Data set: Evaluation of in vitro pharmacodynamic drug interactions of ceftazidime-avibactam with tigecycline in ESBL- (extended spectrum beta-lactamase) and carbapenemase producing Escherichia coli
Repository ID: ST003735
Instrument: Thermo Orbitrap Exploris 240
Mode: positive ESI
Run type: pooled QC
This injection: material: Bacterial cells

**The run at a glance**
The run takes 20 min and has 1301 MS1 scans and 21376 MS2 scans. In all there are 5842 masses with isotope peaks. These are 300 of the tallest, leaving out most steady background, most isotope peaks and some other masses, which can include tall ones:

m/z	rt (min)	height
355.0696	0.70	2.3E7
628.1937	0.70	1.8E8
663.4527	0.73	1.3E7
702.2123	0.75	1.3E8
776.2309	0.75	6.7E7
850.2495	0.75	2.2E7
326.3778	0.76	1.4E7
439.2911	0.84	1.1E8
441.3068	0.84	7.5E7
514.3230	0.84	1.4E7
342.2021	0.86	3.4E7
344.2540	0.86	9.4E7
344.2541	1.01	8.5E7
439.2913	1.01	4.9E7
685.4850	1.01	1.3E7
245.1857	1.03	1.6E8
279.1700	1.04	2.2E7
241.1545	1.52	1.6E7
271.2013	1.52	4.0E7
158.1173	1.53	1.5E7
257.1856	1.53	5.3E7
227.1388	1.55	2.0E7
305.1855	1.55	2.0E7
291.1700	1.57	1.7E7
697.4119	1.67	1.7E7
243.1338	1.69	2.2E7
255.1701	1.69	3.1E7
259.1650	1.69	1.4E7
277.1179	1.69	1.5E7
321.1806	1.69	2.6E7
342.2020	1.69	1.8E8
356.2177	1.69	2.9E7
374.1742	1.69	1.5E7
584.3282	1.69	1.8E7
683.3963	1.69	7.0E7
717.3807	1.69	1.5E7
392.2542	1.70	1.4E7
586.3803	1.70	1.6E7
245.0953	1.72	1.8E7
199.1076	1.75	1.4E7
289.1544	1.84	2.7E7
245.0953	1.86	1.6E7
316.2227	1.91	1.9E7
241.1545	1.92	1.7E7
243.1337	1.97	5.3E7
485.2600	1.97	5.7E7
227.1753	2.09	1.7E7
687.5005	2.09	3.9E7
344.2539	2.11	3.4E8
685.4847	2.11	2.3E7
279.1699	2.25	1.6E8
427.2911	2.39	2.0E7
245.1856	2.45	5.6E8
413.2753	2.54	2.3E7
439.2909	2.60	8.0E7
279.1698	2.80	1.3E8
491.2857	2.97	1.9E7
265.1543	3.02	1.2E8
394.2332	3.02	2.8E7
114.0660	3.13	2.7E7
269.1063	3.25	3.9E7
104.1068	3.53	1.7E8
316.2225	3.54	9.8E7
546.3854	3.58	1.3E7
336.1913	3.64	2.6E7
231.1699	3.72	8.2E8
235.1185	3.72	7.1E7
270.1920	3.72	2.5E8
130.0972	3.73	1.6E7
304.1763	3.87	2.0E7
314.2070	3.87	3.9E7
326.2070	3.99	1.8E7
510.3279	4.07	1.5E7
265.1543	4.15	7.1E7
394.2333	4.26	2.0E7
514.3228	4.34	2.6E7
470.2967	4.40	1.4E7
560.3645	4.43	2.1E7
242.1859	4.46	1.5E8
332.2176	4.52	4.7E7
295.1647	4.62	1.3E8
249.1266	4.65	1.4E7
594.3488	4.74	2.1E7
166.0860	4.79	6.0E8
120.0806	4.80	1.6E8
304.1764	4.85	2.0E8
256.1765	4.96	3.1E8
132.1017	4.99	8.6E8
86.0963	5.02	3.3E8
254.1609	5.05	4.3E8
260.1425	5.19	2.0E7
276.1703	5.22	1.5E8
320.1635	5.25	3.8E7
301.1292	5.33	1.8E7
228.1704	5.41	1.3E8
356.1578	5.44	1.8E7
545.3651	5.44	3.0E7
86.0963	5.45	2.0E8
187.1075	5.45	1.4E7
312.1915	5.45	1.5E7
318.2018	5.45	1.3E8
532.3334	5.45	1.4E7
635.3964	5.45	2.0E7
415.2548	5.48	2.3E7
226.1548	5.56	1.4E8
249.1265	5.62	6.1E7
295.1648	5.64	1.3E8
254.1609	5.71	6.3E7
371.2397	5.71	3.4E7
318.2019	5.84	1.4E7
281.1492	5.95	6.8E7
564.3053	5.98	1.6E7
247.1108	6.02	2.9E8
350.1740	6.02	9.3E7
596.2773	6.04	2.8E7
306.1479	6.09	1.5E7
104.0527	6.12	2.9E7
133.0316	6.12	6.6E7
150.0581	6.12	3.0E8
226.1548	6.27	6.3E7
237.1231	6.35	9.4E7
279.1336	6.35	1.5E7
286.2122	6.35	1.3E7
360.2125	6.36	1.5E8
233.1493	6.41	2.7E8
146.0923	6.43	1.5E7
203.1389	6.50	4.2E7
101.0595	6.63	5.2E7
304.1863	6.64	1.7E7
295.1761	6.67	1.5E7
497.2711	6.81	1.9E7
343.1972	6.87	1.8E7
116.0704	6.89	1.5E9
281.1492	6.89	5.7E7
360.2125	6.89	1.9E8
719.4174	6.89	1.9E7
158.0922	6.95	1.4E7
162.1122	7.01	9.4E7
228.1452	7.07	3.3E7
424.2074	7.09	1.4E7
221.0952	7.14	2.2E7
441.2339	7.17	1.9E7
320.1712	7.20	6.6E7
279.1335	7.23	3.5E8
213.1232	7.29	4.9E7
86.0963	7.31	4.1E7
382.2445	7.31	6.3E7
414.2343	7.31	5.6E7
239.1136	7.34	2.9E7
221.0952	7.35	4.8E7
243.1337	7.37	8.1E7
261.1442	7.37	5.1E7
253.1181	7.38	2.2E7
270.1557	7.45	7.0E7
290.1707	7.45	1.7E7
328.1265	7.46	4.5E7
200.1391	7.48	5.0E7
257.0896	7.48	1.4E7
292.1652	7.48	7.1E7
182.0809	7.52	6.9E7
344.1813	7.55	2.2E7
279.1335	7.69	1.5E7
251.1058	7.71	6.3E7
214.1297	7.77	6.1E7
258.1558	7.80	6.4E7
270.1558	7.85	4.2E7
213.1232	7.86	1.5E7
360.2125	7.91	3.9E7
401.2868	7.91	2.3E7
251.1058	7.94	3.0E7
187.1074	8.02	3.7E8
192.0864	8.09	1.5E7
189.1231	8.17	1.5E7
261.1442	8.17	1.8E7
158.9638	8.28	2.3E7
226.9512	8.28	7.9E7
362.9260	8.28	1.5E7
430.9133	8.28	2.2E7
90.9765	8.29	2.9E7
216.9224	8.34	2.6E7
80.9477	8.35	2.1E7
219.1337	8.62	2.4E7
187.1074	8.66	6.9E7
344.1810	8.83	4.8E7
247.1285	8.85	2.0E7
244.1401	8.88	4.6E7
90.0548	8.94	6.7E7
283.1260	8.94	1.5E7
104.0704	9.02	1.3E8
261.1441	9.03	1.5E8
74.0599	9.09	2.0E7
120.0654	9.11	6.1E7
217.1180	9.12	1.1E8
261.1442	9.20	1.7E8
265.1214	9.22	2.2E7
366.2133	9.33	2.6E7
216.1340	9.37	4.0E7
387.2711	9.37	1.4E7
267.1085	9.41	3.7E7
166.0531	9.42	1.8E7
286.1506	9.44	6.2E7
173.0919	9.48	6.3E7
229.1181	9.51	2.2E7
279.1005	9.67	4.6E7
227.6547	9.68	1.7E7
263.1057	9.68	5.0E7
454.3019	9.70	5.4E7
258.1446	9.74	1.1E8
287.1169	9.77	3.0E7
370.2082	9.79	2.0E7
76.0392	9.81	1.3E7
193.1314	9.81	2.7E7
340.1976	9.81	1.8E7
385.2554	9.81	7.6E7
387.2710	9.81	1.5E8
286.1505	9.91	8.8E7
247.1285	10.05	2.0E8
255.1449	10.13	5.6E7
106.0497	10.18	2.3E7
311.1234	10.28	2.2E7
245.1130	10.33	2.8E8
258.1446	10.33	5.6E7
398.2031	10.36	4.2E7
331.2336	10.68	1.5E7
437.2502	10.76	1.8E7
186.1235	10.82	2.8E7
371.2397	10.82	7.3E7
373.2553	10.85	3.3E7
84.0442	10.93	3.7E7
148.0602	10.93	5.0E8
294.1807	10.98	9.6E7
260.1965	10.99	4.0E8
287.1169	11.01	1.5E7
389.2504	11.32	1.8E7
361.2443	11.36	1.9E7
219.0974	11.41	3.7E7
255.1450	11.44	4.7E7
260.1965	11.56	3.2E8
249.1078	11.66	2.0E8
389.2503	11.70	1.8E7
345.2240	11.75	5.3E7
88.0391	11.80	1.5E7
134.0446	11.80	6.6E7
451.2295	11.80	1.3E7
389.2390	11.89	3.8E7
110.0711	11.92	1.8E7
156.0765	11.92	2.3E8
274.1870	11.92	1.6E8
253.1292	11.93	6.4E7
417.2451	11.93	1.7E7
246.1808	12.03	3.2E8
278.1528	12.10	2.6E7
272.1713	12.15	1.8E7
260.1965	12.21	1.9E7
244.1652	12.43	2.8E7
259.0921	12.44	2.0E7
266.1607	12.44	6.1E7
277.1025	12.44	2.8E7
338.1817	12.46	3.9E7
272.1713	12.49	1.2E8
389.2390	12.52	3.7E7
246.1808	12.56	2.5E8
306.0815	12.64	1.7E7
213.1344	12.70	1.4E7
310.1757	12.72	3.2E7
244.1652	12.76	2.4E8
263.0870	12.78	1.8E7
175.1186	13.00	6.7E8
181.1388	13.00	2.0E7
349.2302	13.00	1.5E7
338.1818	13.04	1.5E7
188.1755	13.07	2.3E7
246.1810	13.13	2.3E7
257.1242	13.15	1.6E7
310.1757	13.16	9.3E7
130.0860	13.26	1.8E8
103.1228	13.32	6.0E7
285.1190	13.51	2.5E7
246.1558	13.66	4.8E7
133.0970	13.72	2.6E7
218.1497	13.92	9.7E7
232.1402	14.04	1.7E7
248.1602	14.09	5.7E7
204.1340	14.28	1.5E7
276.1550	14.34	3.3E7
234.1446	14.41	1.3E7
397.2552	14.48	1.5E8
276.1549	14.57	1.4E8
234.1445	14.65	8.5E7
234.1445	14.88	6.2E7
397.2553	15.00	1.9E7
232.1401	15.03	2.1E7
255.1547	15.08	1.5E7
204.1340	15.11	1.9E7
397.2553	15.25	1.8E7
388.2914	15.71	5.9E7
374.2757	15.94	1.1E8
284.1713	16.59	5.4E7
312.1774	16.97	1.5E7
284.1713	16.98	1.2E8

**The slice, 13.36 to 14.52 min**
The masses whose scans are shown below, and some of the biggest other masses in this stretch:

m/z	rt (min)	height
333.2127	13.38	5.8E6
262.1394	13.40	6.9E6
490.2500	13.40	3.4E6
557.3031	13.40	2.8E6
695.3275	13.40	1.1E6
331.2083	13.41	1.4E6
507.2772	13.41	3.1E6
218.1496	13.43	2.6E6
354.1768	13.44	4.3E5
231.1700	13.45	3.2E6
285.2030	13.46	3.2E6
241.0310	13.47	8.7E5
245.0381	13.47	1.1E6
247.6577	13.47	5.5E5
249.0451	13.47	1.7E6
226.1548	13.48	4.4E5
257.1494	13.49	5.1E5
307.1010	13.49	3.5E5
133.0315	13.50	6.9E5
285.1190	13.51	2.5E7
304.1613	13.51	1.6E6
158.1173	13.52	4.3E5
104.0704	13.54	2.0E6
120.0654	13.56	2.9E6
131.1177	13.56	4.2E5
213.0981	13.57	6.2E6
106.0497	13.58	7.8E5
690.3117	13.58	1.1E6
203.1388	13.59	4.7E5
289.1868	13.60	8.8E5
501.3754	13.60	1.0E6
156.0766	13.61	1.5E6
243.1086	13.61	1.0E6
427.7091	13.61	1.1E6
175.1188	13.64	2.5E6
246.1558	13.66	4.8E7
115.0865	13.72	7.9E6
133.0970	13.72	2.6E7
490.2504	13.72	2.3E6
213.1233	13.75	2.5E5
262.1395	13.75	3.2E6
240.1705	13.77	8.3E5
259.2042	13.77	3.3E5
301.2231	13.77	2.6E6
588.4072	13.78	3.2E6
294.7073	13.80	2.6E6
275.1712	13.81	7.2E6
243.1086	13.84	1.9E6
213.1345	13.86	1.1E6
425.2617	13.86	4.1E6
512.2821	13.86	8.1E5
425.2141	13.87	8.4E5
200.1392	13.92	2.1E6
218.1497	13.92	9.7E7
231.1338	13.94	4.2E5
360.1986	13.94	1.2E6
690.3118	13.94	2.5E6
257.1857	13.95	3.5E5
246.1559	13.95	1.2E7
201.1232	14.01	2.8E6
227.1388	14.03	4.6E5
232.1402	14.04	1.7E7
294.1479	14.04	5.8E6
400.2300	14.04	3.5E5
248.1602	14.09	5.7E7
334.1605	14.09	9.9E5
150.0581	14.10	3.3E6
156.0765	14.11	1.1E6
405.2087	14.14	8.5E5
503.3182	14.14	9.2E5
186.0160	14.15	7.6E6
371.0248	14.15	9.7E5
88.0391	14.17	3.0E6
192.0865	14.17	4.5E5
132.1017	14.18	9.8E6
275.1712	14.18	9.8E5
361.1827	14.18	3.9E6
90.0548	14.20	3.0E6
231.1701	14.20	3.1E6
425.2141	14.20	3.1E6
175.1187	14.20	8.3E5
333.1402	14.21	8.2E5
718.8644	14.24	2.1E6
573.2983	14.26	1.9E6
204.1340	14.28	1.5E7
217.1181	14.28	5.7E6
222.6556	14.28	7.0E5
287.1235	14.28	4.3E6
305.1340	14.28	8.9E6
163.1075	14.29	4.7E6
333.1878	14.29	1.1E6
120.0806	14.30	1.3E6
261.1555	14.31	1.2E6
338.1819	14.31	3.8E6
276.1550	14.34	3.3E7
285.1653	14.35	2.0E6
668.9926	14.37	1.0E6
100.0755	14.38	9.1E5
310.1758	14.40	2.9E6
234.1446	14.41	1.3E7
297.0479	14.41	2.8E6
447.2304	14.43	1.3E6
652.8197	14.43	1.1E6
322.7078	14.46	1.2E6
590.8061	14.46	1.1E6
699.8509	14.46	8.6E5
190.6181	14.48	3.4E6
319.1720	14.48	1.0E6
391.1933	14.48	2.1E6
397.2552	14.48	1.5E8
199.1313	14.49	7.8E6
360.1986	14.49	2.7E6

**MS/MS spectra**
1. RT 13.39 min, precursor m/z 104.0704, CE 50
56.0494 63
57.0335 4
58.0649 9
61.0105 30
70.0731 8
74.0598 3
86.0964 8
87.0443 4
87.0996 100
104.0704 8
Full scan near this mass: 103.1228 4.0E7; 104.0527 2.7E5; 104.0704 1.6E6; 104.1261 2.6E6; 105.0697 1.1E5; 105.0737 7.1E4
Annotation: Likely formula C4H9NO2 ([M+H]+, ion C4H10NO2+). Much of the strong signal is not assigned to this ion. The spectrum may be mixed.

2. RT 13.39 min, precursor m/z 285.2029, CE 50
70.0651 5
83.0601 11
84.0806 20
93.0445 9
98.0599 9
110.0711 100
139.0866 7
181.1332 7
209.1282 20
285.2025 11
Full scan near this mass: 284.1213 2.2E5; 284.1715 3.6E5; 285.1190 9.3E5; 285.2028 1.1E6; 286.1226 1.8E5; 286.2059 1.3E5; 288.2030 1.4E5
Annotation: Candidate ion formulas, none certain: C12H25N6O2+ 0.72. If right, neutral C12H24N6O2, [M+H]+. Assuming C12H25N6O2+: fragments: 181.1332 C10H17N2O+, 139.0866 C7H11N2O+, 110.0711 C5H8N3+, 98.0599 C5H8NO+, 93.0445 C5H5N2+, 84.0806 C5H10N+, 83.0601 C4H7N2+, 70.0651 C4H8N+.

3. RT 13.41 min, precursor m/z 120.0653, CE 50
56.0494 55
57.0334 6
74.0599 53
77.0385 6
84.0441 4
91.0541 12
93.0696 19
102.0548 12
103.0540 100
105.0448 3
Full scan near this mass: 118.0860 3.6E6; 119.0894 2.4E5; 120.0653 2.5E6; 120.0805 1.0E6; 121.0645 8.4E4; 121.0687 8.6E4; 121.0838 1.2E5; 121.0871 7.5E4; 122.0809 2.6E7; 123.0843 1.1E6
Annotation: Composition C4H10NO3+; not identified further.

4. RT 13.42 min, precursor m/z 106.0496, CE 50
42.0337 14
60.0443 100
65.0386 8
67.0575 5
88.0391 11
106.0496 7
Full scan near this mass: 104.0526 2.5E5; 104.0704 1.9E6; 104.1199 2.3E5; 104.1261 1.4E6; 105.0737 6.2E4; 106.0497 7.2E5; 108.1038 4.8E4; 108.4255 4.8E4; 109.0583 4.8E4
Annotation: [M+H]+ of C3H7NO3, probably SERINE, NC(CO)C(=O)O. Class: Carboxylic acids and derivatives.
Peak formulas, by exact mass: 42.0337 C2H4N+ loss of CH2O2 + H2O; 60.0443 C2H6NO+ loss of CH2O2; 88.0391 C3H6NO2+ loss of H2O; 106.0496 C3H8NO3+ (precursor)
Chance of each structure for C3H7NO3 [M+H]+: SERINE, NC(CO)C(=O)O, p=0.72; other, p=0.28

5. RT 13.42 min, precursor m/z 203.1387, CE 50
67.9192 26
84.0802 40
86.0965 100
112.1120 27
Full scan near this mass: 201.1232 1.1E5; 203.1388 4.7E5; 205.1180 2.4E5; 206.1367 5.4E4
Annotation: Likely formula C9H18N2O3 ([M+H]+, ion C9H19N2O3+).
Peak formulas, by exact mass: 84.0802 C5H10N+; 86.0965 C5H12N+; 112.1120 C7H14N+ loss of C2H5NO3
Chance of each structure for C9H18N2O3 [M+H]+: Leu-ala, CC(C)CC(N)C(=O)NC(C)C(=O)O, p=0.12; Ala-Ile, CCC(C)C(NC(=O)C(C)N)C(=O)O, p=0.05; H-ile-ala-oh, CCC(C)C(N)C(=O)NC(C)C(=O)O, p=0.04; other, p=0.79

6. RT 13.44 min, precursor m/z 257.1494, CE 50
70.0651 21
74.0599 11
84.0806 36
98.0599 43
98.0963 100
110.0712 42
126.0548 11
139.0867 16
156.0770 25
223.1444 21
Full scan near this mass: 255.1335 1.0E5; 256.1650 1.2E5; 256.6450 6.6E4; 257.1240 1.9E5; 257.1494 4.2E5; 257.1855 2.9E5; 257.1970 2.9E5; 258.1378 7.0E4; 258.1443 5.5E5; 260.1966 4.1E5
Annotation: Likely formula C12H20N2O4 ([M+H]+, ion C12H21N2O4+). Class: Carboxylic acids and derivatives. The spectrum may be mixed.
Peak formulas, by exact mass: 70.0651 C4H8N+; 74.0599 C3H8NO+; 84.0806 C5H10N+; 98.0599 C5H8NO+; 98.0963 C6H12N+; 126.0548 C6H8NO2+; 139.0867 C7H11N2O+
Chance of each structure for C12H20N2O4 [M+H]+: CCC(C)C(NC(=O)CN1CCCC1=O)C(=O)O, p=0.10; CC(C)CC(NC(=O)C1CCCN1C=O)C(=O)O (in silico), p=0.06; CCC(C)C(NC(=O)C1CCCN1C=O)C(=O)O (in silico), p=0.05; CC(C)CC(NC(=O)CN1CCCC1=O)C(=O)O, p=0.03; other, p=0.76

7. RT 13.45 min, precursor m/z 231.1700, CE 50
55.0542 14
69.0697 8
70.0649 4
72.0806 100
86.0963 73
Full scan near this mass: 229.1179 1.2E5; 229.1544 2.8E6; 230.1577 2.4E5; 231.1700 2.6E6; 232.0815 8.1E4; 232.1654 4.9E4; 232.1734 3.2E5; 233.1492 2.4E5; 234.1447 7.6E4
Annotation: Tentatively ValylIsoleucine, CCC(C)C(NC(=O)C(N)C(C)C)C(=O)O or a related isomer (C11H22N2O3, [M+H]+). Class: Carboxylic acids and derivatives.
Peak formulas, by exact mass: 55.0542 C4H7+; 69.0697 C5H9+; 72.0806 C4H10N+; 86.0963 C5H12N+

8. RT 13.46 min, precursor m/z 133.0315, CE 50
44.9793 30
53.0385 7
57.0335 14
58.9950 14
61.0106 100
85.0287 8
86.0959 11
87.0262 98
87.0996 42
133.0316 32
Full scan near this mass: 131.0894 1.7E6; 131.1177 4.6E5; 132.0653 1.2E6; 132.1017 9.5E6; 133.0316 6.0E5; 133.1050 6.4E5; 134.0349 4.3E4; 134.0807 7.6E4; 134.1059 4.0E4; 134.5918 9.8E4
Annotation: Neutral losses: CH2O2 to 87.0262. By mass alone: 85.0287 C4H5O2+, 57.0335 C3H5O+, 53.0385 C4H5+. The spectrum may be mixed.

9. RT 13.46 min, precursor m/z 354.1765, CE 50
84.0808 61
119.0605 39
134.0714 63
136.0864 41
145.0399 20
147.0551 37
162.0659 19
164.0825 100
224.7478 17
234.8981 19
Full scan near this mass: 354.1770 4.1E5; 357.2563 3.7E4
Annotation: Likely formula C15H23N5O5 ([M+H]+, ion C15H24N5O5+).
Peak formulas, by exact mass: 84.0808 C5H10N+; 119.0605 C7H7N2+; 134.0714 C7H8N3+; 136.0864 C7H10N3+; 145.0399 C8H5N2O+; 147.0551 C8H7N2O+; 162.0659 C8H8N3O+; 164.0825 C8H10N3O+

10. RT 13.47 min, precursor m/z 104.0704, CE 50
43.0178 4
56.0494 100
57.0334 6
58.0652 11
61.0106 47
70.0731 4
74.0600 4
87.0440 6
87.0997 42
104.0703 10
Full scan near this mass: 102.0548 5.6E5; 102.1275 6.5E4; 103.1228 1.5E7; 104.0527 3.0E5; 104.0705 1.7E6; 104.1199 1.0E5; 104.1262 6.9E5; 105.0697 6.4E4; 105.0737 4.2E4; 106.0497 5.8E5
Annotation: Likely formula C4H9NO2 ([M+H]+, ion C4H10NO2+).
Peak formulas, by exact mass: 56.0494 C3H6N+ loss of CH4O2; 57.0334 C3H5O+ loss of CH5NO; 58.0652 C3H8N+ loss of CH2O2; 87.0440 C4H7O2+ loss of NH3; 104.0703 C4H10NO2+ (precursor)
Chance of each structure for C4H9NO2 [M+H]+: (3-aminooxetan-3-yl)methanol, NC1(CO)COC1, p=0.11; other, p=0.89

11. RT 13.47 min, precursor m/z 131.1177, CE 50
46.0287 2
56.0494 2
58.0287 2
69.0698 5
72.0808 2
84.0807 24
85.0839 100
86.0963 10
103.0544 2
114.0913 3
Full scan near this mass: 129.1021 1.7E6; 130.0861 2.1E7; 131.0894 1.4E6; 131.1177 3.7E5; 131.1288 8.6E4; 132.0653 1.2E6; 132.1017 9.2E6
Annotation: Likely formula C6H14N2O ([M+H]+, ion C6H15N2O+). Much of the strong signal is not assigned to this ion. The spectrum may be mixed.

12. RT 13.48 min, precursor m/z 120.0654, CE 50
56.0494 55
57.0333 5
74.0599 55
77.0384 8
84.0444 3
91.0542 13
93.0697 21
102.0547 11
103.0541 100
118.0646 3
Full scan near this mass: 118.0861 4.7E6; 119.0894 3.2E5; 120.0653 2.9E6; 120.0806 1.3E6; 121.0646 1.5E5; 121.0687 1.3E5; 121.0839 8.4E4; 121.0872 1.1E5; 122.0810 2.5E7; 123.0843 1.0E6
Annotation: Composition C4H10NO3+; not identified further.

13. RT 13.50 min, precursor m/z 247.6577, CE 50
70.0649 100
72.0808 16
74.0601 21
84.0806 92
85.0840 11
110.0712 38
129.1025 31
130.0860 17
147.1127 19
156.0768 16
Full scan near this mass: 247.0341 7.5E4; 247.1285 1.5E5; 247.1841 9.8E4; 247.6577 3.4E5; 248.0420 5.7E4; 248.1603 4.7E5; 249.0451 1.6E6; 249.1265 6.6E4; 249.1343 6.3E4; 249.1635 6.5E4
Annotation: Unknown.

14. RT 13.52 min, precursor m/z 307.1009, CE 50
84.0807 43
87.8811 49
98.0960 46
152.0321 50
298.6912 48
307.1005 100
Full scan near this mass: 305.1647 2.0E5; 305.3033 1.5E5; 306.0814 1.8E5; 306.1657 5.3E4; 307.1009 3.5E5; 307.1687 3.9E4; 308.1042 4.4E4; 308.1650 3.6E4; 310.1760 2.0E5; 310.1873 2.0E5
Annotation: Likely formula C11H16N4O5 ([M+Na]+, ion C11H16N4NaO5+). Class: Carboxylic acids and derivatives. A better scan would help confirm this.
Peak formulas, by exact mass: 84.0807 C5H10N+; 98.0960 C6H12N+; 152.0321 C5H7NNaO3+; 307.1005 C11H16N4NaO5+ (precursor)
Chance of each structure for C11H16N4O5 [M+Na]+: gamma-Glu-His, NC(CCC(=O)NC(Cc1cnc[nH]1)C(=O)O)C(=O)O, p=0.09; Histidylglutamic acid, NC(Cc1c[nH]cn1)C(=O)NC(CCC(=O)O)C(=O)O, p=0.05; other, p=0.86

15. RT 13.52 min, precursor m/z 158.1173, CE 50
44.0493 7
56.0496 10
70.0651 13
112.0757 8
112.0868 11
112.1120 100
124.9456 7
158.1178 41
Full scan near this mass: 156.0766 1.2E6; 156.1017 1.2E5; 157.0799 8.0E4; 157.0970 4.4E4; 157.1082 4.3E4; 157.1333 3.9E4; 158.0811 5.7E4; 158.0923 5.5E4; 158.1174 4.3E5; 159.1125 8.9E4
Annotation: Likely formula C8H15NO2 ([M+H]+, ion C8H16NO2+). Class: Carboxylic acids and derivatives.
Peak formulas, by exact mass: 44.0493 C2H6N+; 56.0496 C3H6N+; 70.0651 C4H8N+ loss of C4H8O2; 112.0757 C6H10NO+ loss of C2H6O; 112.1120 C7H14N+ loss of CH2O2; 158.1178 C8H16NO2+ (precursor)
Chance of each structure for C8H15NO2 [M+H]+: 2-(ethenylamino)-4-methylpentanoic acid, C=CNC(CC(C)C)C(=O)O, p=0.18; 2-methyl-4-(2-methylpropyl)-1,3-oxazolidin-5-one, CC(C)CC1NC(C)OC1=O, p=0.09; 2-(pentylideneamino)propanoic acid, CCCCC=NC(C)C(=O)O, p=0.06; C=CNC(C(=O)O)C(C)CC (in silico), p=0.05; other, p=0.62

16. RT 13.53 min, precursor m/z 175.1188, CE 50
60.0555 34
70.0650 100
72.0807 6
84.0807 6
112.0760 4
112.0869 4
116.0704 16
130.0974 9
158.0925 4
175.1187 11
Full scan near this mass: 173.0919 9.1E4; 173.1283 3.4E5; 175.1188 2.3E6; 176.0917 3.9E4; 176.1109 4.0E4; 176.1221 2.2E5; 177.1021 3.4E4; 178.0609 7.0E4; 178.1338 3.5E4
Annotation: Level 2: Arginine | C6H14N4O2 | [M+H]+ | C(CCNC(=N)N)C(N)C(=O)O. Belongs to Organic acids and derivatives / Carboxylic acids and derivatives.
Peak formulas, by exact mass: 70.0650 C4H8N+; 72.0807 C4H10N+; 112.0869 C5H10N3+ loss of CH5NO2; 116.0704 C5H10NO2+ (piece *CCCC(N)C(=O)O); 130.0974 C5H12N3O+ loss of CH3NO; 158.0925 C6H12N3O2+ loss of NH3; 175.1187 C6H15N4O2+ (precursor)

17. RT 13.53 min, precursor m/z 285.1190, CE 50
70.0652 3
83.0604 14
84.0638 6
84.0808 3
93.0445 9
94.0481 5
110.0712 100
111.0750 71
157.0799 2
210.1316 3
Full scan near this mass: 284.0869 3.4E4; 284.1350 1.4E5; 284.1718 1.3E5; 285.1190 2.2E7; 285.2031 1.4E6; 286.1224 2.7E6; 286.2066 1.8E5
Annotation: Appears at about the same time as scan 14, and together they fit one molecule, C11H16N4O5, as [M+Na]+ there and [M+H]+ here. The ion is then C11H17N4O5+.
Peak formulas, by exact mass: 83.0604 C4H7N2+; 93.0445 C5H5N2+; 110.0712 C5H8N3+
Chance of each structure for C11H16N4O5 [M+H]+: Histidylglutamic acid, NC(Cc1c[nH]cn1)C(=O)NC(CCC(=O)O)C(=O)O, p=0.09; gamma-Glu-His, NC(CCC(=O)NC(Cc1cnc[nH]1)C(=O)O)C(=O)O, p=0.05; other, p=0.86

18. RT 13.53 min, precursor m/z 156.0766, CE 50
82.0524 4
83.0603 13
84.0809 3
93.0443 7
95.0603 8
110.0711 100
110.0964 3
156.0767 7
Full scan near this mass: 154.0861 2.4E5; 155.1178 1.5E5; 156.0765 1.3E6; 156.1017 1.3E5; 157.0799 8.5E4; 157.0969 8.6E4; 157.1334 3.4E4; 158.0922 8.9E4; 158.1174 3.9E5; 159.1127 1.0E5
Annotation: Level 2: histidine | C6H9N3O2 | [M+H]+ | NC(Cc1cnc[nH]1)C(=O)O. Class: Organic acids and derivatives > Carboxylic acids and derivatives.
Peak formulas, by exact mass: 83.0603 C4H7N2+ (piece *Cc1cnc[nH]1); 93.0443 C5H5N2+ loss of CH5NO2; 95.0603 C5H7N2+ loss of CH3NO2; 110.0711 C5H8N3+ histidine immonium; 156.0767 C6H10N3O2+ (precursor)

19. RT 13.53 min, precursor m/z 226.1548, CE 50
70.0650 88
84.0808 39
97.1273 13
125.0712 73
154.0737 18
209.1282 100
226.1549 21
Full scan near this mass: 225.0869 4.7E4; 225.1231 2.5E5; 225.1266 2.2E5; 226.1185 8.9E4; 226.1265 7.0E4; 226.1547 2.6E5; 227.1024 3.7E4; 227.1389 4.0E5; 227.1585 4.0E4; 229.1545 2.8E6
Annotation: Likely formula C11H19N3O2 ([M+H]+, ion C11H20N3O2+). Class: Carboxylic acids and derivatives.
Peak formulas, by exact mass: 70.0650 C4H8N+; 84.0808 C5H10N+; 125.0712 C6H9N2O+; 154.0737 C7H10N2O2+•; 209.1282 C11H17N2O2+ loss of NH3; 226.1549 C11H20N3O2+ (precursor)

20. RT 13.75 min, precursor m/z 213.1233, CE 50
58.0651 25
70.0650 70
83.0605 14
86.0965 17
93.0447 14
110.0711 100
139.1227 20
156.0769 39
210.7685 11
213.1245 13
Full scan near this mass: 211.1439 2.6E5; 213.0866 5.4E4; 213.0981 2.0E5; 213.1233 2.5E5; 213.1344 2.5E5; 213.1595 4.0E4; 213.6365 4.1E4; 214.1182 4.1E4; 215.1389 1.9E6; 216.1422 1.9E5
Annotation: Composition C10H17N2O3+; not identified further. A better scan would help confirm this. The spectrum may be mixed.

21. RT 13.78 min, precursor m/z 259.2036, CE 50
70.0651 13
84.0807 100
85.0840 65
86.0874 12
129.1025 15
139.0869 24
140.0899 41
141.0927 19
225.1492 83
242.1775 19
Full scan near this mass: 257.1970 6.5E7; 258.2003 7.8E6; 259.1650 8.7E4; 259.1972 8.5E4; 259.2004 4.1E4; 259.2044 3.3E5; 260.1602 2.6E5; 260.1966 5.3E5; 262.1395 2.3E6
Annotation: Neutral losses: NH3 to 242.1775. By mass alone: 129.1025 C6H13N2O+.

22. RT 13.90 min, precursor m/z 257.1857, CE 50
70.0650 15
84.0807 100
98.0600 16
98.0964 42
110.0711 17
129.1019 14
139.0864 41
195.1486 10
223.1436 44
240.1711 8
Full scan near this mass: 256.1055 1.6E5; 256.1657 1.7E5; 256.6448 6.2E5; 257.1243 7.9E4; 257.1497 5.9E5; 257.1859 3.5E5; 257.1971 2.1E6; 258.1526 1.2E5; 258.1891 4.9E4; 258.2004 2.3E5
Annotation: Tentative composition C13H25N2O3+. The spectrum may be mixed.
Peak formulas, by exact mass: 70.0650 C4H8N+; 84.0807 C5H10N+; 98.0600 C5H8NO+; 98.0964 C6H12N+; 129.1019 C6H13N2O+; 139.0864 C7H11N2O+; 195.1486 C11H19N2O+ loss of C2H6O2; 223.1436 C12H19N2O2+

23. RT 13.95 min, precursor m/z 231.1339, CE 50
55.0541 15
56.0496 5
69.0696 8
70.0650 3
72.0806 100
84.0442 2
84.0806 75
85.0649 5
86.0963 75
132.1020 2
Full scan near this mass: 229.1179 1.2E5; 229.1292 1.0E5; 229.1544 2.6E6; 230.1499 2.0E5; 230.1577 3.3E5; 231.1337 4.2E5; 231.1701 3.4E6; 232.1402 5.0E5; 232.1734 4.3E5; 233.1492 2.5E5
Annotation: By mass alone: 86.0963 C5H12N+, 85.0649 C5H9O+, 84.0806 C5H10N+, 72.0806 C4H10N+, 69.0696 C5H9+, 55.0541 C4H7+. Often a marker: 86.0963 (leucine or isoleucine immonium), 84.0806 (lysine or pipecolate immonium); isomers are possible. The spectrum may be mixed.

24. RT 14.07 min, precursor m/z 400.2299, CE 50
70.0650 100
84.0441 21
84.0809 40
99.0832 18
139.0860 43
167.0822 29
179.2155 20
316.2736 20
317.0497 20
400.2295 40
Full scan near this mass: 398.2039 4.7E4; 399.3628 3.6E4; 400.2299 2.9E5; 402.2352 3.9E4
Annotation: By mass alone: 139.0860 C7H11N2O+, 84.0809 C5H10N+, 84.0441 C4H6NO+, 70.0650 C4H8N+. Often a marker: 84.0809 (lysine or pipecolate immonium), 84.0441 (glutamate or glutamine fragment), 70.0650 (proline immonium); isomers are possible.

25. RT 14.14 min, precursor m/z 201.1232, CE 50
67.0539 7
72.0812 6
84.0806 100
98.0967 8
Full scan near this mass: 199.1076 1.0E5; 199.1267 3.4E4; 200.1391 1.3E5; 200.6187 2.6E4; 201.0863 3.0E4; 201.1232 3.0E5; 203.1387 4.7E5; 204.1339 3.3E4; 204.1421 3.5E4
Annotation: Composition C9H17N2O3+; not identified further. Class: Carboxylic acids and derivatives. May be an in-source fragment.
Peak formulas, by exact mass: 67.0539 C5H7+; 72.0812 C4H10N+; 84.0806 C5H10N+; 98.0967 C6H12N+

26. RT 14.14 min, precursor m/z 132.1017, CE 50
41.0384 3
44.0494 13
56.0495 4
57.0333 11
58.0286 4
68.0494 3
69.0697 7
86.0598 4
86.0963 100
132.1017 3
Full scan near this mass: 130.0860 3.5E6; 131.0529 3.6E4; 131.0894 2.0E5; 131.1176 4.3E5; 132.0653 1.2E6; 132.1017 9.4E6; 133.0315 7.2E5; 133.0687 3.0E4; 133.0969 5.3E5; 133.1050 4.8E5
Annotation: Level 3: C6H13NO2 | [M+H]+ | Leucine or isomer | CC(C)CC(N)C(=O)O Alternative with the same formula: Norleucine (CCCCC(N)C(=O)O). (Carboxylic acids and derivatives).
Peak formulas, by exact mass: 41.0384 C3H5+ loss of C3H9NO2; 44.0494 C2H6N+ loss of C4H8O2; 69.0697 C5H9+ loss of CH5NO2; 86.0963 C5H12N+ loss of CH2O2; 132.1017 C6H14NO2+ (precursor)

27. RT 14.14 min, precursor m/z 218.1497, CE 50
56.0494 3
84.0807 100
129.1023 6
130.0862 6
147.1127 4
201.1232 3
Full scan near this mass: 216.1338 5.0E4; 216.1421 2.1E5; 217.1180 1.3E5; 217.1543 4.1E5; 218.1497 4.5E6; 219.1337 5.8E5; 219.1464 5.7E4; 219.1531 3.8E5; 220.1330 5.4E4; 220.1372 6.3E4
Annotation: Composition C9H20N3O3+; not identified further. Class: Carboxylic acids and derivatives.
Peak formulas, by exact mass: 84.0807 C5H10N+; 129.1023 C6H13N2O+ loss of C3H7NO2; 130.0862 C6H12NO2+ loss of C3H8N2O; 147.1127 C6H15N2O2+ loss of C3H5NO

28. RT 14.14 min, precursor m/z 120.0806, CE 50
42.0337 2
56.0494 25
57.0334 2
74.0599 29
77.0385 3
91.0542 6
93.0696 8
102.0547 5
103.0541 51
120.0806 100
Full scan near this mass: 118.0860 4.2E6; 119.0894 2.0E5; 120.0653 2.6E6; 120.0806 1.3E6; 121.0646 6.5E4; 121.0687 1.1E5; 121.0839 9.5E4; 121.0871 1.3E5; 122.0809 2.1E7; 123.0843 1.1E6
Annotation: Composition C8H10N+; not identified further. May be an in-source fragment.
Peak formulas, by exact mass: 42.0337 C2H4N+ loss of C6H6; 56.0494 C3H6N+ loss of C5H4; 77.0385 C6H5+ loss of C2H5N; 91.0542 C7H7+ loss of CH3N; 93.0696 C7H9+ loss of HCN; 103.0541 C8H7+ loss of NH3; 120.0806 C8H10N+ (precursor)

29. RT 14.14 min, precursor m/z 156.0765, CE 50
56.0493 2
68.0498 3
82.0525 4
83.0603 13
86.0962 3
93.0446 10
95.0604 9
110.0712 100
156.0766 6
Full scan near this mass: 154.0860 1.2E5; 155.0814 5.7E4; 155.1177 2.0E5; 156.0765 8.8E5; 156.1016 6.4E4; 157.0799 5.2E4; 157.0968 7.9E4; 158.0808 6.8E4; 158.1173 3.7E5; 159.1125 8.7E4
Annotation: histidine, C6H9N3O2, [M+H]+, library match (level 2). SMILES NC(Cc1cnc[nH]1)C(=O)O No standard was run, so an isomer is possible. (Organic acids and derivatives > Carboxylic acids and derivatives).
Peak formulas, by exact mass: 56.0493 C3H6N+; 68.0498 C4H6N+ loss of C2H4N2O2; 83.0603 C4H7N2+ (piece *Cc1cnc[nH]1); 93.0446 C5H5N2+ loss of CH5NO2; 95.0604 C5H7N2+ loss of CH3NO2; 110.0712 C5H8N3+ histidine immonium; 156.0766 C6H10N3O2+ (precursor)

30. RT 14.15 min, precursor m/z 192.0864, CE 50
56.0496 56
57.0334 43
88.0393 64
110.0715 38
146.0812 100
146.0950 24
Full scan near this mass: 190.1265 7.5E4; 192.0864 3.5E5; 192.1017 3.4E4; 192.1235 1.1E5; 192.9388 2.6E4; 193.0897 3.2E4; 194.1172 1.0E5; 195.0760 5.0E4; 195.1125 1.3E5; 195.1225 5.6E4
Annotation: Likely formula C7H13NO5 ([M+H]+, ion C7H14NO5+). Class: Carboxylic acids and derivatives.
Peak formulas, by exact mass: 56.0496 C3H6N+; 57.0334 C3H5O+; 88.0393 C3H6NO2+; 146.0812 C6H12NO3+ loss of CH2O2
Chance of each structure for C7H13NO5 [M+H]+: CC(NC(C(=O)O)C(C)O)C(=O)O, p=0.24; CC(CO)NC(CC(=O)O)C(=O)O, p=0.08; other, p=0.68

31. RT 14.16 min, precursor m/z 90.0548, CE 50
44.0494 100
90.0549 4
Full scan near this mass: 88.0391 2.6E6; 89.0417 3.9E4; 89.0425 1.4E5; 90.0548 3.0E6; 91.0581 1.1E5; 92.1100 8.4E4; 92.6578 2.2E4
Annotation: Composition C3H8NO2+; not identified further.
Peak formulas, by exact mass: 44.0494 C2H6N+ loss of CH2O2; 90.0549 C3H8NO2+ (precursor)
Chance of each structure for C3H7NO2 [M+H]+: Alanine, CC(N)C(=O)O, p=0.34; other, p=0.66

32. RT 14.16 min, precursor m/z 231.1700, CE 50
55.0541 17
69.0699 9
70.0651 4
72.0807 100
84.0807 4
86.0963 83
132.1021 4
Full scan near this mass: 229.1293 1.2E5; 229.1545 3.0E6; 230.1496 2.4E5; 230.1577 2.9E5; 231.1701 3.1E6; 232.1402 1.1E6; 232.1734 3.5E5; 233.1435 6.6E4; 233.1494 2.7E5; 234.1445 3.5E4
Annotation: [M+H]+, C11H22N2O3, CCC(C)C(NC(=O)C(N)C(C)C)C(=O)O, ValylIsoleucine [level 2] A positional isomer or stereoisomer could give the same spectrum. Class: Organic acids and derivatives / Carboxylic acids and derivatives.
Peak formulas, by exact mass: 55.0541 C4H7+; 70.0651 C4H8N+; 72.0807 C4H10N+; 84.0807 C5H10N+; 86.0963 C5H12N+; 132.1021 C6H14NO2+ loss of C5H9NO

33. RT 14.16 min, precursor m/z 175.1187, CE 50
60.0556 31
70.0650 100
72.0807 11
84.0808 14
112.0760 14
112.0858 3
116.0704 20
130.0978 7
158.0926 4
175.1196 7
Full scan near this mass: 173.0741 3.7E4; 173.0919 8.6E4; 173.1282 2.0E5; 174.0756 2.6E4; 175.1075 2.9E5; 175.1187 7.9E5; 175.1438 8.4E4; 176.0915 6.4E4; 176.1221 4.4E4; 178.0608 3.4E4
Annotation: C6H14N4O2, seen as [M+H]+. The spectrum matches Arginine, N=C(N)NCCCC(N)C(=O)O (MSI level 2). Compound class: Organic acids and derivatives / Carboxylic acids and derivatives.
Peak formulas, by exact mass: 70.0650 C4H8N+; 72.0807 C4H10N+; 112.0858 C5H10N3+ loss of CH5NO2; 116.0704 C5H10NO2+ (piece *CCCC(N)C(=O)O); 130.0978 C5H12N3O+ loss of CH3NO; 158.0926 C6H12N3O2+ loss of NH3; 175.1196 C6H15N4O2+ (precursor)

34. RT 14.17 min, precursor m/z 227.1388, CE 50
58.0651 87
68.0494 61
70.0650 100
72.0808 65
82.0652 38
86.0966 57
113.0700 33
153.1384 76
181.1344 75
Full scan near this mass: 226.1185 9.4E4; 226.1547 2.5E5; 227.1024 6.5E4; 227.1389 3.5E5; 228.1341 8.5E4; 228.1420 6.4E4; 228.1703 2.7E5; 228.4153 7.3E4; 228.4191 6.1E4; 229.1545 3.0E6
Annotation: Likely formula C11H18N2O3 ([M+H]+, ion C11H19N2O3+). Class: Carboxylic acids and derivatives.
Peak formulas, by exact mass: 58.0651 C3H8N+; 68.0494 C4H6N+; 70.0650 C4H8N+; 72.0808 C4H10N+; 82.0652 C5H8N+; 86.0966 C5H12N+; 113.0700 C5H9N2O+; 153.1384 C9H17N2+ loss of C2H2O3
Chance of each structure for C11H18N2O3 [M+H]+: cyclo(L-Leu-L-4-Hyp), CC(C)CC1NC(=O)C2CC(O)CN2C1=O, p=0.12; CC(C)CC1NC(=O)C2C(O)CCN2C1=O, p=0.10; CCC(C)C1NC(=O)C2C(O)CCN2C1=O, p=0.07; CCC(C)C1NC(=O)C2CCC(O)N2C1=O, p=0.04; Staphyloamide A, CCC(C)C1NC(=O)C2(O)CCCN2C1=O, p=0.04; other, p=0.63

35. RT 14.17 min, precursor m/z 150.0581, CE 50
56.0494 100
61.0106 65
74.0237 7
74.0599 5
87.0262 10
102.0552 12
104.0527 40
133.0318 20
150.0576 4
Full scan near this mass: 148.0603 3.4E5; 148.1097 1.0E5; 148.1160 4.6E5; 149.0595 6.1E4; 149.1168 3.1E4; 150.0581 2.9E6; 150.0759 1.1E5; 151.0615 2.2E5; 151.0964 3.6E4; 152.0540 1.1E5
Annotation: Neutral formula C5H11NO2S ([M+H]+); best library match Methionine, SMILES CSCCC(N)C(=O)O. Compound class: Organic acids and derivatives / Carboxylic acids and derivatives.
Peak formulas, by exact mass: 56.0494 C3H6N+ loss of C2H6O2S; 61.0106 C2H5S+ loss of C3H7NO2; 74.0237 C2H4NO2+ loss of C3H8S; 74.0599 C3H8NO+ loss of C2H4OS; 87.0262 C4H7S+ loss of CH5NO2; 102.0552 C4H8NO2+ loss of CH4S; 104.0527 C4H10NS+ loss of CH2O2; 133.0318 C5H9O2S+ loss of NH3; 150.0576 C5H12NO2S+ (precursor)

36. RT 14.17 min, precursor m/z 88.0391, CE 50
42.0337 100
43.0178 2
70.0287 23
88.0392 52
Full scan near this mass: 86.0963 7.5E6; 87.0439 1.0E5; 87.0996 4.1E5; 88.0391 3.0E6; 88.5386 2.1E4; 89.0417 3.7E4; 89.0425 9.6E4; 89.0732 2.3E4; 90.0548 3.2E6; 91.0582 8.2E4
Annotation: Composition C3H6NO2+; not identified further. Class: Carboxylic acids and derivatives. May be an in-source fragment.
Peak formulas, by exact mass: 42.0337 C2H4N+ loss of CH2O2; 70.0287 C3H4NO+ loss of H2O; 88.0392 C3H6NO2+ (precursor)

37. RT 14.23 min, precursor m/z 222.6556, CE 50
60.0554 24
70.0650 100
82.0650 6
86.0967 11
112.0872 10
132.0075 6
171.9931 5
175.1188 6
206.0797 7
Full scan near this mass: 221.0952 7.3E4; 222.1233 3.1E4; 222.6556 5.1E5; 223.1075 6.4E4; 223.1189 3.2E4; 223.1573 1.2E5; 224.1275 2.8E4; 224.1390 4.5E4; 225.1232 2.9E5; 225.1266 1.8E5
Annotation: No annotation.

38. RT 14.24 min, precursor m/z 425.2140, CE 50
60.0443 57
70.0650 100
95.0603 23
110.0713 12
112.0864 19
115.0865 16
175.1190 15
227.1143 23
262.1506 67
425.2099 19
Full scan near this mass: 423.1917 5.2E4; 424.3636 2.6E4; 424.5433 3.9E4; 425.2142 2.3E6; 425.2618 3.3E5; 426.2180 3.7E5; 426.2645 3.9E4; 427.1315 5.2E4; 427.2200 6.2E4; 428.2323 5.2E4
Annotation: Tentatively Ser-Arg-Tyr, NC(N)=NCCCC(NC(=O)C(N)CO)C(=O)NC(Cc1ccc(O)cc1)C(=O)O or a related isomer (C18H28N6O6, [M+H]+). Class: Polypeptides.
Peak formulas, by exact mass: 60.0443 C2H6NO+; 70.0650 C4H8N+; 95.0603 C5H7N2+; 110.0713 C5H8N3+; 112.0864 C5H10N3+; 115.0865 C5H11N2O+; 175.1190 C6H15N4O2+; 227.1143 C9H15N4O3+; 262.1506 C9H20N5O4+; 425.2099 C18H29N6O6+ (precursor)
Chance of each structure for C18H28N6O6 [M+H]+: Ser-Arg-Tyr, NC(N)=NCCCC(NC(=O)C(N)CO)C(=O)NC(Cc1ccc(O)cc1)C(=O)O, p=0.36; other, p=0.64

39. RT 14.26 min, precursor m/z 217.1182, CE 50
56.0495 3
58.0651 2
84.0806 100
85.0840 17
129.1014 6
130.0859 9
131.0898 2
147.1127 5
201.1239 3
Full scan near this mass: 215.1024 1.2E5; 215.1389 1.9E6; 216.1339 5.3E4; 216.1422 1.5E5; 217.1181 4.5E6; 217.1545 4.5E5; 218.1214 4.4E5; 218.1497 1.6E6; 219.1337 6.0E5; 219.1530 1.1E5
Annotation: Likely formula C9H16N2O4 ([M+H]+, ion C9H17N2O4+). Class: Carboxylic acids and derivatives.
Peak formulas, by exact mass: 84.0806 C5H10N+; 129.1014 C6H13N2O+ loss of C3H4O3; 130.0859 C6H12NO2+ loss of C3H5NO2; 147.1127 C6H15N2O2+ loss of C3H2O2

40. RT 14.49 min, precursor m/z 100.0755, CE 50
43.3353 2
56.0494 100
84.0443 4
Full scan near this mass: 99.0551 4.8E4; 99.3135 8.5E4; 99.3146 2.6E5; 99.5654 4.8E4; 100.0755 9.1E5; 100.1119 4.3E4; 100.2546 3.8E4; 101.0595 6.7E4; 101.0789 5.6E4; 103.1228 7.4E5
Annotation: Composition C5H10NO+; not identified further.
Peak formulas, by exact mass: 56.0494 C3H6N+ loss of C2H4O; 84.0443 C4H6NO+ loss of CH4

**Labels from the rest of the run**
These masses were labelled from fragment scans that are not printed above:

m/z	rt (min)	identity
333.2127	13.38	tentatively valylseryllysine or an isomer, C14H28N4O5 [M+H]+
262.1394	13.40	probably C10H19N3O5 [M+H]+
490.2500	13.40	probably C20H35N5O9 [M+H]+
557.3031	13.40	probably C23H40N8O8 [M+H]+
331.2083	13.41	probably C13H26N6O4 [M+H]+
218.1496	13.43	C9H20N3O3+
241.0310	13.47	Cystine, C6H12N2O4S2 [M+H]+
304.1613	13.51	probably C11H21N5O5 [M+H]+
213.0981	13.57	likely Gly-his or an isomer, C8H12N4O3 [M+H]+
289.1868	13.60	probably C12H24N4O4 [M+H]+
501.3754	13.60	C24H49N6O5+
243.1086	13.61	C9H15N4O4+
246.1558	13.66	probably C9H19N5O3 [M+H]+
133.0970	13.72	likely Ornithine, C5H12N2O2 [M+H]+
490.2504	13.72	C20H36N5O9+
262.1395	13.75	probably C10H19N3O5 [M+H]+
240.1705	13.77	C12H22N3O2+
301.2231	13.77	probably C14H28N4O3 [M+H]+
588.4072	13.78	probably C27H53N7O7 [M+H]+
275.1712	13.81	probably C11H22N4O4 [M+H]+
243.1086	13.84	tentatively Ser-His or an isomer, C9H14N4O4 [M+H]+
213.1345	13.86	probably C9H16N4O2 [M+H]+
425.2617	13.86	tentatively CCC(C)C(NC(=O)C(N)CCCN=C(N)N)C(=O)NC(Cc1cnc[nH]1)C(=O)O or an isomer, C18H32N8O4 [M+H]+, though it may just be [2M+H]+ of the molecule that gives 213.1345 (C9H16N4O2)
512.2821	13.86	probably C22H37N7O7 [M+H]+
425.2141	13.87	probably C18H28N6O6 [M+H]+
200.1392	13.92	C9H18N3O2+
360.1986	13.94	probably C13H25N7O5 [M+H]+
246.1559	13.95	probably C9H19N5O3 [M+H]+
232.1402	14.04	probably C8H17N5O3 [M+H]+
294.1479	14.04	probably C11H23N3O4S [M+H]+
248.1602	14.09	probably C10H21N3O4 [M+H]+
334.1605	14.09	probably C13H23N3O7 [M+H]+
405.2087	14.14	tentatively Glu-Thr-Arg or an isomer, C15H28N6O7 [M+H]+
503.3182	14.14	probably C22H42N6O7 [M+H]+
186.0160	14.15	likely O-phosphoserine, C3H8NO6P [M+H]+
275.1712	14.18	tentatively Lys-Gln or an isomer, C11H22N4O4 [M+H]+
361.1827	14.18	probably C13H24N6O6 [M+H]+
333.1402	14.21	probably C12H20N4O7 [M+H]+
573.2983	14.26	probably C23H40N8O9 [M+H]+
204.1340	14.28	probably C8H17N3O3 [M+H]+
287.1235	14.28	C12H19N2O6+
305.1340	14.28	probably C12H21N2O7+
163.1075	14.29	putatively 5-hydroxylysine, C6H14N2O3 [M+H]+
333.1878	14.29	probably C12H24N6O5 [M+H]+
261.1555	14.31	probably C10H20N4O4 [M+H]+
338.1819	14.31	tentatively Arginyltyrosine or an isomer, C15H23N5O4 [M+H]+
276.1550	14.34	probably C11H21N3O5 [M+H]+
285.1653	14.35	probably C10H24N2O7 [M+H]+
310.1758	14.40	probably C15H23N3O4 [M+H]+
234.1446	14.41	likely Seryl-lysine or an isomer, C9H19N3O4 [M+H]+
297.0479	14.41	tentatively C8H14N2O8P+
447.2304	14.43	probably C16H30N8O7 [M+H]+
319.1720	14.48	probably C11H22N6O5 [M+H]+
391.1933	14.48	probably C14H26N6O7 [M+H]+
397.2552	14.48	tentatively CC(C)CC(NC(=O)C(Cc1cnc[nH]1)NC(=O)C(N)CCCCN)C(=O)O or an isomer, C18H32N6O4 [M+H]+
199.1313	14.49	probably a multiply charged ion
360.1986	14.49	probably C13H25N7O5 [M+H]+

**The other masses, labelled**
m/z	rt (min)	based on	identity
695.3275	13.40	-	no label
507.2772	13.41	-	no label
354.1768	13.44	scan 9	probably C15H23N5O5 [M+H]+
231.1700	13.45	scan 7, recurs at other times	tentatively ValylIsoleucine or an isomer, C11H22N2O3 [M+H]+ (perhaps background, or a peak's tail)
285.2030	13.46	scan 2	no label
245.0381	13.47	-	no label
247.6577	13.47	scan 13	no label
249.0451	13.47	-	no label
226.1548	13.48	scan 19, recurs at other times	probably C11H19N3O2 [M+H]+ (perhaps background, or a peak's tail)
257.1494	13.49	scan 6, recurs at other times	probably C12H20N2O4 [M+H]+ (the spectrum may be mixed) (perhaps background, or a peak's tail)
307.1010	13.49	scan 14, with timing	probably [M+Na]+ of the molecule that gives 285.1190 (C11H16N4O5)
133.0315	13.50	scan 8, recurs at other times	no label (perhaps background, or a peak's tail)
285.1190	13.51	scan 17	probably C11H16N4O5 [M+H]+
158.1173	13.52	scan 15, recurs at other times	probably C8H15NO2 [M+H]+ (perhaps background, or a peak's tail)
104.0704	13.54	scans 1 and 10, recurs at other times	probably C4H9NO2 [M+H]+ (the spectrum may be mixed) (perhaps background, or a peak's tail)
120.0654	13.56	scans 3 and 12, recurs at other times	probably C4H10NO3+ (perhaps background, or a peak's tail)
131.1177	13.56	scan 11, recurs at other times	probably C6H14N2O [M+H]+ (the spectrum may be mixed) (perhaps background, or a peak's tail)
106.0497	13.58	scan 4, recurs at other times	likely SERINE, C3H7NO3 [M+H]+ (perhaps background, or a peak's tail)
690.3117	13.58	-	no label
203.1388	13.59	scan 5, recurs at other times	probably C9H18N2O3 [M+H]+ (perhaps background, or a peak's tail)
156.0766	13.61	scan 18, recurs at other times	putatively histidine, C6H9N3O2 [M+H]+ (perhaps background, or a peak's tail)
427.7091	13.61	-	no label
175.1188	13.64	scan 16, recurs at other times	putatively Arginine, C6H14N4O2 [M+H]+ (perhaps background, or a peak's tail)
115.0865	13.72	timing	probably [M+H-H2O]+ of the molecule that gives 133.0970 (likely Ornithine)
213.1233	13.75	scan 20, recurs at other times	probably C10H17N2O3+ (the spectrum may be mixed) (perhaps background, or a peak's tail)
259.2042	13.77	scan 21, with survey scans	probably an isotope peak of 257.1970
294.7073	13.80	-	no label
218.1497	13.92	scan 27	C9H20N3O3+
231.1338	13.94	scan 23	no label
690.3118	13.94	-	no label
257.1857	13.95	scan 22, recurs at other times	tentatively C13H25N2O3+ (the spectrum may be mixed) (perhaps background, or a peak's tail)
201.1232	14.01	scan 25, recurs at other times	C9H17N2O3+ (perhaps background, or a peak's tail)
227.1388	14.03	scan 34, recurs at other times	probably C11H18N2O3 [M+H]+ (perhaps background, or a peak's tail)
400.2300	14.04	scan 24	no label
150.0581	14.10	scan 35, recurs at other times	putatively Methionine, C5H11NO2S [M+H]+ (perhaps background, or a peak's tail)
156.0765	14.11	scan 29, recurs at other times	putatively histidine, C6H9N3O2 [M+H]+ (perhaps background, or a peak's tail)
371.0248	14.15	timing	probably [2M+H]+ of the molecule that gives 186.0160 (likely O-phosphoserine)
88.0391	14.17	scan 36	C3H6NO2+
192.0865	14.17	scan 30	probably C7H13NO5 [M+H]+
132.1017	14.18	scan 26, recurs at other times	tentatively Leucine or an isomer, C6H13NO2 [M+H]+ (perhaps background, or a peak's tail)
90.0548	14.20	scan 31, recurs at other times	C3H8NO2+ (perhaps background, or a peak's tail)
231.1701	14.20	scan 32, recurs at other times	putatively ValylIsoleucine or an isomer, C11H22N2O3 [M+H]+ (perhaps background, or a peak's tail)
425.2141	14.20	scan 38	tentatively Ser-Arg-Tyr or an isomer, C18H28N6O6 [M+H]+
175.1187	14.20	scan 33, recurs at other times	putatively Arginine, C6H14N4O2 [M+H]+ (perhaps background, or a peak's tail)
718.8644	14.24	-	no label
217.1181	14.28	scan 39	probably C9H16N2O4 [M+H]+
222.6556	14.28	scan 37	no label
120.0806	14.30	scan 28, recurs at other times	C8H10N+ (perhaps background, or a peak's tail)
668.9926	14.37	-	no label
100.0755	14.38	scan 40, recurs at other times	C5H10NO+ (perhaps background, or a peak's tail)
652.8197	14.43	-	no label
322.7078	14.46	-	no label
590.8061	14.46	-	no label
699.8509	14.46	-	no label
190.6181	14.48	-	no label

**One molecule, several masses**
- At 13.51 min, 2 masses probably come from one molecule, C11H16N4O5: 285.1190 [M+H]+ and 307.1010 [M+Na]+.
- At 13.72 min, 2 masses probably come from one molecule, likely Ornithine (C5H12N2O2): 133.0970 [M+H]+ and 115.0865 [M+H-H2O]+.
- At 14.15 min, 2 masses probably come from one molecule, likely O-phosphoserine (C3H8NO6P): 186.0160 [M+H]+ and 371.0248 [2M+H]+.